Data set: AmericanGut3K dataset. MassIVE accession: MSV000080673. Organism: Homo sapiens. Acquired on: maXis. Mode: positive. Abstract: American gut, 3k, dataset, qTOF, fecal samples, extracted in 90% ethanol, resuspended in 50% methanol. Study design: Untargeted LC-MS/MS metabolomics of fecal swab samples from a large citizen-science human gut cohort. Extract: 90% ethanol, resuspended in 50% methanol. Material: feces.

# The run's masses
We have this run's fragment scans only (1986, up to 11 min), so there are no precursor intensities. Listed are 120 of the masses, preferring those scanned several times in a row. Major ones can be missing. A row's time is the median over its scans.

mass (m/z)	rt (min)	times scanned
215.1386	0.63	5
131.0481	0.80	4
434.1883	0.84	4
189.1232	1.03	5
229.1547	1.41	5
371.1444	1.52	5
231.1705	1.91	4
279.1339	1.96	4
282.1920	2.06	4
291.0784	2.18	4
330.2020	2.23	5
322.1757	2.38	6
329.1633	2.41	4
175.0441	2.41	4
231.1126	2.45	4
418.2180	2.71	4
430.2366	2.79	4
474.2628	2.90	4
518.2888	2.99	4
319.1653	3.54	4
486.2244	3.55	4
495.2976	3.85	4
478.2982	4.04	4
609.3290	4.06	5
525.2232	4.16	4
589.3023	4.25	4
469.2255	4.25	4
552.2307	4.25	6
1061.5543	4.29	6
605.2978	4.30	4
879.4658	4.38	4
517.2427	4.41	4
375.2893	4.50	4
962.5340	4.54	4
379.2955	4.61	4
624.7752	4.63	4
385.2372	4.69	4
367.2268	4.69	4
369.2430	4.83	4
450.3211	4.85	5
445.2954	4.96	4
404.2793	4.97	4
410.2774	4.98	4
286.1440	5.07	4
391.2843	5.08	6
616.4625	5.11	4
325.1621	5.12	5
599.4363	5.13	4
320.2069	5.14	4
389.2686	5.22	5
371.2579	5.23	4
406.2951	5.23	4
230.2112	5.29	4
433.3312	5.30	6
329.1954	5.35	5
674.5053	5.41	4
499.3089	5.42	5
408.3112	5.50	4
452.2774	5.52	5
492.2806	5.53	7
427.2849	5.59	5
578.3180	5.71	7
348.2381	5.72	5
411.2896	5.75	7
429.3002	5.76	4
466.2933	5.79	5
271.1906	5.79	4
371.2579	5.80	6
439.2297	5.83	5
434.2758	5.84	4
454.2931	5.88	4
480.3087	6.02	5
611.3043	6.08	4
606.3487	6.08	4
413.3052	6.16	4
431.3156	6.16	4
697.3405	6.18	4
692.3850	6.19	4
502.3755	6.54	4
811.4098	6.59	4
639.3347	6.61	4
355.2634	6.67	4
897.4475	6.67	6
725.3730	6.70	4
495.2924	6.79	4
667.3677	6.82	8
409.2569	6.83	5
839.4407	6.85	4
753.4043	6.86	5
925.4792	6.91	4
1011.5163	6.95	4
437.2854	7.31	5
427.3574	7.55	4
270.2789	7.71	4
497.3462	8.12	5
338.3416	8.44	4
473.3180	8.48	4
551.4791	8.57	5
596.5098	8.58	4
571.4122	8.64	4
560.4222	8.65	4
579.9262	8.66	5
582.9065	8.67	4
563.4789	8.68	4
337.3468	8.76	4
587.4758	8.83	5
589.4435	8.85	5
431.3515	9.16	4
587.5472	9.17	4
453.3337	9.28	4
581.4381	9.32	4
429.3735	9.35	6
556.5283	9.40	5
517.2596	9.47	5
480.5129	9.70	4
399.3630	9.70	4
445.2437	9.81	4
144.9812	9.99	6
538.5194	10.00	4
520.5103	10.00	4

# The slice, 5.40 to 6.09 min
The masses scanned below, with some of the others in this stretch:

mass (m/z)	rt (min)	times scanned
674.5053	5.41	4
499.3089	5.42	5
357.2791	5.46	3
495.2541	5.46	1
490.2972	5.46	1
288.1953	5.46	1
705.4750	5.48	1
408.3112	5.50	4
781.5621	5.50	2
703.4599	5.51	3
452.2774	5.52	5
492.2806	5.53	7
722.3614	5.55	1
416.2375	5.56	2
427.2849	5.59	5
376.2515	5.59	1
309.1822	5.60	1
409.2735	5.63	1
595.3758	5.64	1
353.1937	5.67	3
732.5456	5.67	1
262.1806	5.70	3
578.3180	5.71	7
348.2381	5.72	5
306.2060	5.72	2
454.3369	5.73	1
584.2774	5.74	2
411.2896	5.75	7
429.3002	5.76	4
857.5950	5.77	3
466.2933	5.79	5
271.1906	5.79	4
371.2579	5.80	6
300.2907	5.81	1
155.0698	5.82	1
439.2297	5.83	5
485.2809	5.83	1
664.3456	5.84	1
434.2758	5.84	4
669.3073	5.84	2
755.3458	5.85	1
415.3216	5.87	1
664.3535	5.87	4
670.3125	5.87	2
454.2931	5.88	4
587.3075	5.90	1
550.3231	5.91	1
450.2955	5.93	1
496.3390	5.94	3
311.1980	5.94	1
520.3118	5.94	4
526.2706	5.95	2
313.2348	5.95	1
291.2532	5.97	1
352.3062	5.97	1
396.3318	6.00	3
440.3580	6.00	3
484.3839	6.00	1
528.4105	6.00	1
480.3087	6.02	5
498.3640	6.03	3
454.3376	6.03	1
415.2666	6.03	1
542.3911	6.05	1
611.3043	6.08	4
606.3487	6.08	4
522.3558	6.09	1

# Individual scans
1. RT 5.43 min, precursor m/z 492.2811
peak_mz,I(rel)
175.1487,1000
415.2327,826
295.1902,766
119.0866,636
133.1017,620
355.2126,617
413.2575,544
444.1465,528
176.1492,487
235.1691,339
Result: The ion is C23H42NO10+. This scan alone may not settle the call.

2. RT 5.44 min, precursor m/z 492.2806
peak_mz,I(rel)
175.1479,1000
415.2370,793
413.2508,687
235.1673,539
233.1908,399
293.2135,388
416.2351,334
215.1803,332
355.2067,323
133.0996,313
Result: The ion is C23H42NO10+.

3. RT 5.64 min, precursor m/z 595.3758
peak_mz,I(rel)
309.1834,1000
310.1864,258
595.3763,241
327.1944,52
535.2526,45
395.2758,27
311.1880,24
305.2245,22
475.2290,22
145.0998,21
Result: The ion is C38H52NaO4+. Estimated probability 0.96.

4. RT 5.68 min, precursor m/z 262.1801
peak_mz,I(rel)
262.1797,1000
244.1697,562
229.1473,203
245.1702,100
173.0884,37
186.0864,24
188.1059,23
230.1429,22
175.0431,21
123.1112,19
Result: Ion C16H24NO2+, likely [M+H]+ of C16H23NO2; structure open. This scan alone may not settle the call. Estimated probability 0.80.
Annotated peaks:
  188.1059 = C12H14NO+ (C4H10O lost)
  244.1697 = C16H22NO+ (H2O lost)
  262.1797 = C16H24NO2+ (precursor)

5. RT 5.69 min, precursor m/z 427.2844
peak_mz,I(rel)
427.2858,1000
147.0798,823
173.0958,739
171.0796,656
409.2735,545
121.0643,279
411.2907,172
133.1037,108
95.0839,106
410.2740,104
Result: Best ion formula, uncertain: C27H39O4+. Estimated probability 0.55. Class: Steroids and steroid derivatives.
Annotated peaks:
  121.0643 = C8H9O+
  147.0798 = C10H11O+
  171.0796 = C12H11O+
  173.0958 = C12H13O+
  409.2735 = C27H37O3+ (H2O lost)
  427.2858 = C27H39O4+ (precursor)
Structure candidates for C27H38O4 [M+H]+, most likely first:
  CC(CCCC(C)C1C(=O)CC2C3CCC4=CC(=O)C=CC4(C)C3CCC21C)C(=O)O (0.08)
  CC1CCC(C(C)C2CCC3C4C(O)CC5=CC(=O)C=CC5(C)C4CCC23C)OC1=O (in silico) (0.05)
  other (0.87)

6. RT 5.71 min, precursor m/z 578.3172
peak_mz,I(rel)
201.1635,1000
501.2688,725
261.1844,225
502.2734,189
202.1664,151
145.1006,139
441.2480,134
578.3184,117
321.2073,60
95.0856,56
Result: Best ion formula, uncertain: C27H48NO12+. Estimated probability 0.67.
Annotated peaks:
  95.0856 = C7H11+
  145.1006 = C11H13+
  201.1635 = C15H21+
  261.1844 = C17H25O2+
  321.2073 = C19H29O4+
  441.2480 = C23H37O8+
  501.2688 = C25H41O10+ (C2H7NO2 lost)
  578.3184 = C27H48NO12+ (precursor)

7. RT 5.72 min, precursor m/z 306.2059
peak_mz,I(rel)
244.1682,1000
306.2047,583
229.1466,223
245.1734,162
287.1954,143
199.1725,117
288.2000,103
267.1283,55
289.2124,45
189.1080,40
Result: Ion C18H28NO3+, likely [M+H]+ of C18H27NO3; structure open. Estimated probability 0.98. Class: Piperidines.
Annotated peaks:
  229.1466 = C15H19NO+•
  244.1682 = C16H22NO+ (C2H6O2 lost)
  306.2047 = C18H28NO3+ (precursor)
Structure candidates for C18H27NO3 [M+H]+, most likely first:
  Droxypropine, CCC(=O)C1(c2ccccc2)CCN(CCOCCO)CC1 (0.47)
  other (0.53)

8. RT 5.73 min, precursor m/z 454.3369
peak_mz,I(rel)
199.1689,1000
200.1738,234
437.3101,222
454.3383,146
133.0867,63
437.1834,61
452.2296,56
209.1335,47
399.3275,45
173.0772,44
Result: [M+NH4]+ of C22H44O8; best candidate, uncertain: CCCCCCCCCC(=O)OCCOCCOCCOCCOCCOCCO. Estimated probability 0.69. Class: Fatty Acyls. This scan alone may not settle the call.
Annotated peaks:
  199.1689 = C12H23O2+
  437.3101 = C22H45O8+ (NH3 lost)
  454.3383 = C22H48NO8+ (precursor)
Structure candidates for C22H44O8 [M+NH4]+, most likely first:
  CCCCCCCCCC(=O)OCCOCCOCCOCCOCCOCCO (0.69)
  other (0.31)

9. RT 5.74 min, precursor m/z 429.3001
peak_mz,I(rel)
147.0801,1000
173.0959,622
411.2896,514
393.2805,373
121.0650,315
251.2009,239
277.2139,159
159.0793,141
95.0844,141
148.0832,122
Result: The ion is C27H41O4+. Estimated probability 1.00. Class: Steroids and steroid derivatives.
Annotated peaks:
  95.0844 = C7H11+
  121.0650 = C8H9O+
  147.0801 = C10H11O+
  159.0793 = C11H11O+
  173.0959 = C12H13O+
  251.2009 = C16H27O2+
  277.2139 = C18H29O2+
  393.2805 = C27H37O2+ (2 H2O lost)
  411.2896 = C27H39O3+ (H2O lost)

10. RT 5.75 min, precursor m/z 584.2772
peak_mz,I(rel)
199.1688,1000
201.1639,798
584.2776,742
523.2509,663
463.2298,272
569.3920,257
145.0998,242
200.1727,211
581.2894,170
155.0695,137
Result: Best ion formula, uncertain: C27H44NaO12+. What was isolated is the M+1 isotope of that ion. Estimated probability 0.58.

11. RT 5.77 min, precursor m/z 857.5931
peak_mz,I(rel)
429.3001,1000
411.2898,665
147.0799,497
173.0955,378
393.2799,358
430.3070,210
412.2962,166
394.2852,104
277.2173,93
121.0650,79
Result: The ion is C54H81O8+. Estimated probability 0.92. Class: Steroids and steroid derivatives.
Annotated peaks:
  121.0650 = C8H9O+
  147.0799 = C10H11O+
  173.0955 = C12H13O+
  277.2173 = C18H29O2+
  393.2799 = C27H37O2+
  411.2898 = C27H39O3+
  412.2962 = C27H40O3+•
  429.3001 = C27H41O4+
  430.3070 = C27H42O4+•

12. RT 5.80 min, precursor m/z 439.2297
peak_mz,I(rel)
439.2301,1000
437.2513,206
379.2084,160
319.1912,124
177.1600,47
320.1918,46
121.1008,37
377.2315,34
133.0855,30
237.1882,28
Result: Best ion formula, uncertain: C21H36NaO8+. Estimated probability 0.61.
Annotated peaks:
  121.1008 = C9H13+
  133.0855 = C6H13O3+
  319.1912 = C19H27O4+
  377.2315 = C20H34NaO5+ (CH2O3 lost)
  379.2084 = C19H32NaO6+ (C2H4O2 lost)
  439.2301 = C21H36NaO8+ (precursor)

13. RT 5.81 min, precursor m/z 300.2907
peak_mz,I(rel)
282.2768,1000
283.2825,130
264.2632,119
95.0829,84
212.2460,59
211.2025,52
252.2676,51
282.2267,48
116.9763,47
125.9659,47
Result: Ion C18H38NO2+, likely [M+H]+ of C18H37NO2; structure open. Estimated probability 0.84.
Annotated peaks:
  252.2676 = C17H34N+ (CH4O2 lost)
  282.2768 = C18H36NO+ (H2O lost)

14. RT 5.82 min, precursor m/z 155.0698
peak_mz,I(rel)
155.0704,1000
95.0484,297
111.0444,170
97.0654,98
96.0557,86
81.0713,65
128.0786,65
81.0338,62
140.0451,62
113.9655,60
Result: Best ion formula, uncertain: C8H11O3+. This scan alone may not settle the call. Estimated probability 0.72.
Annotated peaks:
  81.0338 = C5H5O+ (C3H6O2 lost)
  95.0484 = C6H7O+ (C2H4O2 lost)
  97.0654 = C6H9O+ (C2H2O2 lost)
  111.0444 = C6H7O2+ (C2H4O lost)
  155.0704 = C8H11O3+ (precursor)

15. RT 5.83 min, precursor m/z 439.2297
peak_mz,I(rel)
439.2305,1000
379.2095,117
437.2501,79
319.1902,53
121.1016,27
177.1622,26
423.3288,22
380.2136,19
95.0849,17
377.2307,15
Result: Best ion formula, uncertain: C21H36NaO8+. This scan alone may not settle the call. Estimated probability 0.87.
Annotated peaks:
  95.0849 = C7H11+
  121.1016 = C9H13+
  319.1902 = C19H27O4+
  377.2307 = C20H34NaO5+ (CH2O3 lost)
  379.2095 = C19H32NaO6+ (C2H4O2 lost)
  439.2305 = C21H36NaO8+ (precursor)

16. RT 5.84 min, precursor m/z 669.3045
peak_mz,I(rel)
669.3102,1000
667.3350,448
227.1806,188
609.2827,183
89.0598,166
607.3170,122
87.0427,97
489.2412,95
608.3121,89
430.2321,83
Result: Best ion formula, uncertain: C31H50NaO14+. This scan alone may not settle the call.

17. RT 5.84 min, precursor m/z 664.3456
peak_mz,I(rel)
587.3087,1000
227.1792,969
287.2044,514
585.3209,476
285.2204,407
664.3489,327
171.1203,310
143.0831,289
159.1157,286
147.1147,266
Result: Best ion formula, uncertain: C39H46N5O5+. This scan alone may not settle the call. Estimated probability 0.64.
Annotated peaks:
  159.1157 = C12H15+
  227.1792 = C17H23+
  285.2204 = C20H29O+
  585.3209 = C38H41N4O2+ (CH5NO3 lost)
  587.3087 = C33H41N5O5+•
  664.3489 = C39H46N5O5+ (precursor)

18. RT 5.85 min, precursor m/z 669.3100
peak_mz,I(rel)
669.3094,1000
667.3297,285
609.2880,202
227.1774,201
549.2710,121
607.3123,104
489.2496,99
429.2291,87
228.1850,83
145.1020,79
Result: Best ion formula, uncertain: C31H50NaO14+. This scan alone may not settle the call.

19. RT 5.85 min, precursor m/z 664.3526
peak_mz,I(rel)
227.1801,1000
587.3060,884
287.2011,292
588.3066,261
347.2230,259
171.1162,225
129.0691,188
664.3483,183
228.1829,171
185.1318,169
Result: Best ion formula, uncertain: C31H54NO14+. Another ion of the same compound would help confirm this. Estimated probability 0.73.
Annotated peaks:
  129.0691 = C10H9+
  171.1162 = C13H15+
  185.1318 = C14H17+
  227.1801 = C17H23+
  287.2011 = C19H27O2+
  587.3060 = C29H47O12+ (C2H7NO2 lost)
  664.3483 = C31H54NO14+ (precursor)

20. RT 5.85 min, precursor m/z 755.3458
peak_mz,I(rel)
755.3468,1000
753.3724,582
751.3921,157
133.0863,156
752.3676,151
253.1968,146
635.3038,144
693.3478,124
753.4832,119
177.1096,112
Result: Best ion formula, uncertain: C35H56NaO16+. Another ion of the same compound would help confirm this.

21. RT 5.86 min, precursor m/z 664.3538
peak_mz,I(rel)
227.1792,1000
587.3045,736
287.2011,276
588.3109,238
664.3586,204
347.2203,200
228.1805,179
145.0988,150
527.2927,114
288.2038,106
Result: Best ion formula, uncertain: C31H54NO14+. Another ion of the same compound would help confirm this. Estimated probability 0.76.
Annotated peaks:
  227.1792 = C17H23+
  287.2011 = C19H27O2+
  347.2203 = C21H31O4+
  587.3045 = C29H47O12+ (C2H7NO2 lost)
  664.3586 = C31H54NO14+ (precursor)

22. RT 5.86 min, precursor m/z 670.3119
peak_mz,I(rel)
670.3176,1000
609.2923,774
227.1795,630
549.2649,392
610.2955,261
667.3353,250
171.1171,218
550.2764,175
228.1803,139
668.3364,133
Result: Best ion formula, uncertain: C31H50NaO14+. What was isolated is the M+1 isotope of that ion. Estimated probability 0.78.

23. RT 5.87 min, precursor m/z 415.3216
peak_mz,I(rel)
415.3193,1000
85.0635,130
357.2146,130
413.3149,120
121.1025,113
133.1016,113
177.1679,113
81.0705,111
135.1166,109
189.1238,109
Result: Best ion formula, uncertain: C27H43O3+. This scan alone may not settle the call.

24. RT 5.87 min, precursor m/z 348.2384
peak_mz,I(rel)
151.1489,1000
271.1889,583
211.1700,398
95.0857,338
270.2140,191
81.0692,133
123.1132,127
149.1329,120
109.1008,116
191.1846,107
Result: Best ion formula, uncertain: C17H34NO6+. Estimated probability 0.59.
Annotated peaks:
  81.0692 = C6H9+
  95.0857 = C7H11+
  109.1008 = C8H13+
  149.1329 = C11H17+
  211.1700 = C13H23O2+
  271.1889 = C15H27O4+ (C2H7NO2 lost)

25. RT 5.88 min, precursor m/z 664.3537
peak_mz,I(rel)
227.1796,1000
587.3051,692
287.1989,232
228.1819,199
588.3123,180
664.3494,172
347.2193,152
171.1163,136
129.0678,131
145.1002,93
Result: Best ion formula, uncertain: C31H54NO14+. Another ion of the same compound would help confirm this. Estimated probability 0.74.
Annotated peaks:
  145.1002 = C11H13+
  171.1163 = C13H15+
  227.1796 = C17H23+
  287.1989 = C19H27O2+
  347.2193 = C21H31O4+
  587.3051 = C29H47O12+ (C2H7NO2 lost)
  588.3123 = C29H48O12+•
  664.3494 = C31H54NO14+ (precursor)

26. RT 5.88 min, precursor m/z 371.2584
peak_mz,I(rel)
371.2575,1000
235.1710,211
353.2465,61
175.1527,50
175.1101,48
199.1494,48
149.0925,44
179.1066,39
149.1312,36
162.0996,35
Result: Best ion formula, uncertain: C24H35O3+. This scan alone may not settle the call.

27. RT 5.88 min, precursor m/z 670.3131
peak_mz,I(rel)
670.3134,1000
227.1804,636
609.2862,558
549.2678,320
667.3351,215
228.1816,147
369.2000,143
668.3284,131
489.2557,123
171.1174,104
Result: Best ion formula, uncertain: C31H50NaO14+. What was isolated is the M+1 isotope of that ion. Estimated probability 0.69.

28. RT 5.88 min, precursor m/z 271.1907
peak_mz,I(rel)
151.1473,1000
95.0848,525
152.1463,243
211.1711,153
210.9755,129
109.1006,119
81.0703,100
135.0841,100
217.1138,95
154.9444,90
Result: Best ion formula, uncertain: C15H27O4+. Estimated probability 0.85.
Annotated peaks:
  81.0703 = C6H9+
  95.0848 = C7H11+
  109.1006 = C8H13+
  151.1473 = C11H19+
Structure candidates for C15H26O4 [M+H]+, most likely first:
  CC(=O)OCCC1C(C)(C)CCCC1(C)OC(C)=O (0.11)
  methyl 2-acetyloxy-1-hexylcyclopentane-1-carboxylate, CCCCCCC1(C(=O)OC)CCCC1OC(C)=O (0.08)
  CCOC(=O)C1(CCC(C)C)CCCC(C(=O)O)C1 (0.04)
  other (0.77)

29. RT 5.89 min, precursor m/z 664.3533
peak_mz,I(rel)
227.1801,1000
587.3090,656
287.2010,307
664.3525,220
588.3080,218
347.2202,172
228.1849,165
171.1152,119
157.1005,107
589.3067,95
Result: Best ion formula, uncertain: C31H54NO14+. Another ion of the same compound would help confirm this. Estimated probability 0.75.
Annotated peaks:
  157.1005 = C12H13+
  227.1801 = C17H23+
  287.2010 = C19H27O2+
  347.2202 = C21H31O4+
  664.3525 = C31H54NO14+ (precursor)

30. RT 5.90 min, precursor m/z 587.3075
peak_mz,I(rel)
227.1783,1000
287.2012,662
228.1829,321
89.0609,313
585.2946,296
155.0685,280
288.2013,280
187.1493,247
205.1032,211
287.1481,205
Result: Best ion formula, uncertain: C29H47O12+. This scan alone may not settle the call.

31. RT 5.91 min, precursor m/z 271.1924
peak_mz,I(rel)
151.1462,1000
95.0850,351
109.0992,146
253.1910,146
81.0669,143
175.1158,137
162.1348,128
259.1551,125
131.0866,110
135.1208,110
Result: Small ions: 95.0850 C7H11+.

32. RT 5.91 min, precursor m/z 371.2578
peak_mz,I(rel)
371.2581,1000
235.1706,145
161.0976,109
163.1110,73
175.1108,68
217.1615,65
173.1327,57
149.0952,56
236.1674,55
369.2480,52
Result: Best ion formula, uncertain: C24H35O3+.

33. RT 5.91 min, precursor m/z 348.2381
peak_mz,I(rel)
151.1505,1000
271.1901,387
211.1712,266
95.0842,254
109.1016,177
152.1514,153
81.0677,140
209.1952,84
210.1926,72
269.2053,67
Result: Best ion formula, uncertain: C17H34NO6+. This scan alone may not settle the call. Some main peaks are unassigned, so the spectrum may be mixed.

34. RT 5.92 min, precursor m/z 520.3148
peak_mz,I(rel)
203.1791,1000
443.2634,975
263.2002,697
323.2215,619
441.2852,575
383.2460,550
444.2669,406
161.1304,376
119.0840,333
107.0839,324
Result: Best ion formula, uncertain: C25H46NO10+. This scan alone may not settle the call. Estimated probability 0.80.
Annotated peaks:
  203.1791 = C15H23+
  263.2002 = C17H27O2+
  323.2215 = C19H31O4+
  383.2460 = C24H33NO3+•
  441.2852 = C24H41O7+ (CH5NO3 lost)
  443.2634 = C23H39O8+ (C2H7NO2 lost)

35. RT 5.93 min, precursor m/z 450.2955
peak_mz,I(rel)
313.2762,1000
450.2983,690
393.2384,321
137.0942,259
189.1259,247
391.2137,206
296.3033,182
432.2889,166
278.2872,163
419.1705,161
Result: Best ion formula, uncertain: C22H45NO6P+. This scan alone may not settle the call.

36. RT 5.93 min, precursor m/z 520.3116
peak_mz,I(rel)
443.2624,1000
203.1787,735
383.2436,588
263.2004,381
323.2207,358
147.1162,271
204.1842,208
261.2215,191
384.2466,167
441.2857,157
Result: Best ion formula, uncertain: C25H46NO10+. This scan alone may not settle the call. Estimated probability 0.81.
Annotated peaks:
  147.1162 = C11H15+
  203.1787 = C15H23+
  261.2215 = C18H29O+
  263.2004 = C17H27O2+
  323.2207 = C19H31O4+
  383.2436 = C21H35O6+
  441.2857 = C24H41O7+ (CH5NO3 lost)
  443.2624 = C23H39O8+ (C2H7NO2 lost)

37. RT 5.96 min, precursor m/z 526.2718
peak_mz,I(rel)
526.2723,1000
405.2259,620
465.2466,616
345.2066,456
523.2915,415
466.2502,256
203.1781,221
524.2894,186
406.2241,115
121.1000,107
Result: Unassigned.

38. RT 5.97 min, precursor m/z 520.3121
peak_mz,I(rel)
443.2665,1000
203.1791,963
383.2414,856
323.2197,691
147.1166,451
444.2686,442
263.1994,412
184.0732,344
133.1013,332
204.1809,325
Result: Small ions: 147.1166 C11H15+, 133.1013 C10H13+.

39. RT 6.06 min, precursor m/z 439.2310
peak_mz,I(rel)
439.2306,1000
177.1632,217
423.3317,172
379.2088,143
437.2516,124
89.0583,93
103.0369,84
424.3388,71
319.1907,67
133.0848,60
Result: Best ion formula, uncertain: C21H36NaO8+. This scan alone may not settle the call.

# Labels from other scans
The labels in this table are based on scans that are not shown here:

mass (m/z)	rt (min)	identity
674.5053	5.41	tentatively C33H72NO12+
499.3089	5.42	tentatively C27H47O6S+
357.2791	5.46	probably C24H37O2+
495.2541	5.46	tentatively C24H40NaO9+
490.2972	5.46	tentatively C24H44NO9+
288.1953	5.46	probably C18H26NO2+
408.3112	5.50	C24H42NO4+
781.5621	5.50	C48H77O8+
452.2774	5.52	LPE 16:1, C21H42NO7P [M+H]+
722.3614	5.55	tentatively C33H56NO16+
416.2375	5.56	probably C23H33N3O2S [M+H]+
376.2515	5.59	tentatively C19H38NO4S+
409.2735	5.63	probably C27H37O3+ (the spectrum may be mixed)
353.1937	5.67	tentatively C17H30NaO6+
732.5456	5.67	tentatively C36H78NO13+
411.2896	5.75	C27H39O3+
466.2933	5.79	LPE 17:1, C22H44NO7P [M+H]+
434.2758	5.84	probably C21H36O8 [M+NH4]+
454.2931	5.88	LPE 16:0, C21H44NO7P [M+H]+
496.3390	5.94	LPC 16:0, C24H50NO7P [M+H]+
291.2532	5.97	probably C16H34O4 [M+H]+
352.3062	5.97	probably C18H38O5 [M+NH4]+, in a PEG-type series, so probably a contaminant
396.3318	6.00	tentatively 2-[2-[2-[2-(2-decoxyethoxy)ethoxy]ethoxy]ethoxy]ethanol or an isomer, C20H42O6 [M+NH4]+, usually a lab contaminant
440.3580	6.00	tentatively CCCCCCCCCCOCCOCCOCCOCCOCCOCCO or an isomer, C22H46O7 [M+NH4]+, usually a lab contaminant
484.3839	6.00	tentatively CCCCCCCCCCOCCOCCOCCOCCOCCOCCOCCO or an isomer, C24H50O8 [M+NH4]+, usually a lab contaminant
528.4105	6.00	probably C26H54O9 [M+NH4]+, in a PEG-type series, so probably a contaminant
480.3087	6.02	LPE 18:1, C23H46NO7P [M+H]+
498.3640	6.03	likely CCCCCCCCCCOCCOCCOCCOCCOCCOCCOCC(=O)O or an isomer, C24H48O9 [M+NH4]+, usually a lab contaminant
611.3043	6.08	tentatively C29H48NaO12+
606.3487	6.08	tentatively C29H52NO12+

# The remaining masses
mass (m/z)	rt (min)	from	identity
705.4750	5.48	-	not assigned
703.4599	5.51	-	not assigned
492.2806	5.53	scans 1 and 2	probably C23H42NO10+
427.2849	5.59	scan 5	tentatively C27H39O4+
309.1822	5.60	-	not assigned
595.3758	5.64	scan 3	C38H52NaO4+
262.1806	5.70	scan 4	probably C16H23NO2 [M+H]+
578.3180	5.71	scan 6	tentatively C27H48NO12+
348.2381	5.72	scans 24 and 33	tentatively C17H34NO6+
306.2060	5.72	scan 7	probably C18H27NO3 [M+H]+
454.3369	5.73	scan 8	tentatively CCCCCCCCCC(=O)OCCOCCOCCOCCOCCOCCO, C22H44O8 [M+NH4]+, usually a lab contaminant
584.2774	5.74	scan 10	perhaps an isotope peak of C27H44NaO12+
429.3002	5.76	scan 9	C27H41O4+
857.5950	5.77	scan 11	C54H81O8+
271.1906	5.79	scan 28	tentatively C15H27O4+
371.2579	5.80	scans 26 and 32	tentatively C24H35O3+
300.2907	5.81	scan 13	probably C18H37NO2 [M+H]+
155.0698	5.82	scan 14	tentatively C8H11O3+
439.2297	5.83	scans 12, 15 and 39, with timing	probably [M+Na]+ of the molecule that gives 434.2758 (C21H36O8)
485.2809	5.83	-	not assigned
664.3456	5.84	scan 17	tentatively C39H46N5O5+
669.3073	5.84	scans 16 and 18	tentatively C31H50NaO14+
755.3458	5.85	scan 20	tentatively C35H56NaO16+
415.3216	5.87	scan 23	tentatively C27H43O3+
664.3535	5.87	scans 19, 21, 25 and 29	tentatively C31H54NO14+
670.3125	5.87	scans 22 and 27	perhaps an isotope peak of C31H50NaO14+
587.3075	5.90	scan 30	tentatively C29H47O12+
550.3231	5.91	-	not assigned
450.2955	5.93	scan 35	tentatively C22H45NO6P+
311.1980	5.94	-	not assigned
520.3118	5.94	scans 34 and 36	tentatively C25H46NO10+
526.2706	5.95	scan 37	not assigned
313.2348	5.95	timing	probably [M+Na]+ of the molecule that gives 291.2532 (C16H34O4)
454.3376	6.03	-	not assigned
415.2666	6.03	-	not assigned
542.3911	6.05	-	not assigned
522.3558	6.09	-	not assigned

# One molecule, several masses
- At 5.84 min, 2 masses probably come from one molecule, C21H36O8: 434.2758 [M+NH4]+ and 439.2297 [M+Na]+.
- At 5.97 min, 2 masses probably come from one molecule, C16H34O4: 291.2532 [M+H]+ and 313.2348 [M+Na]+.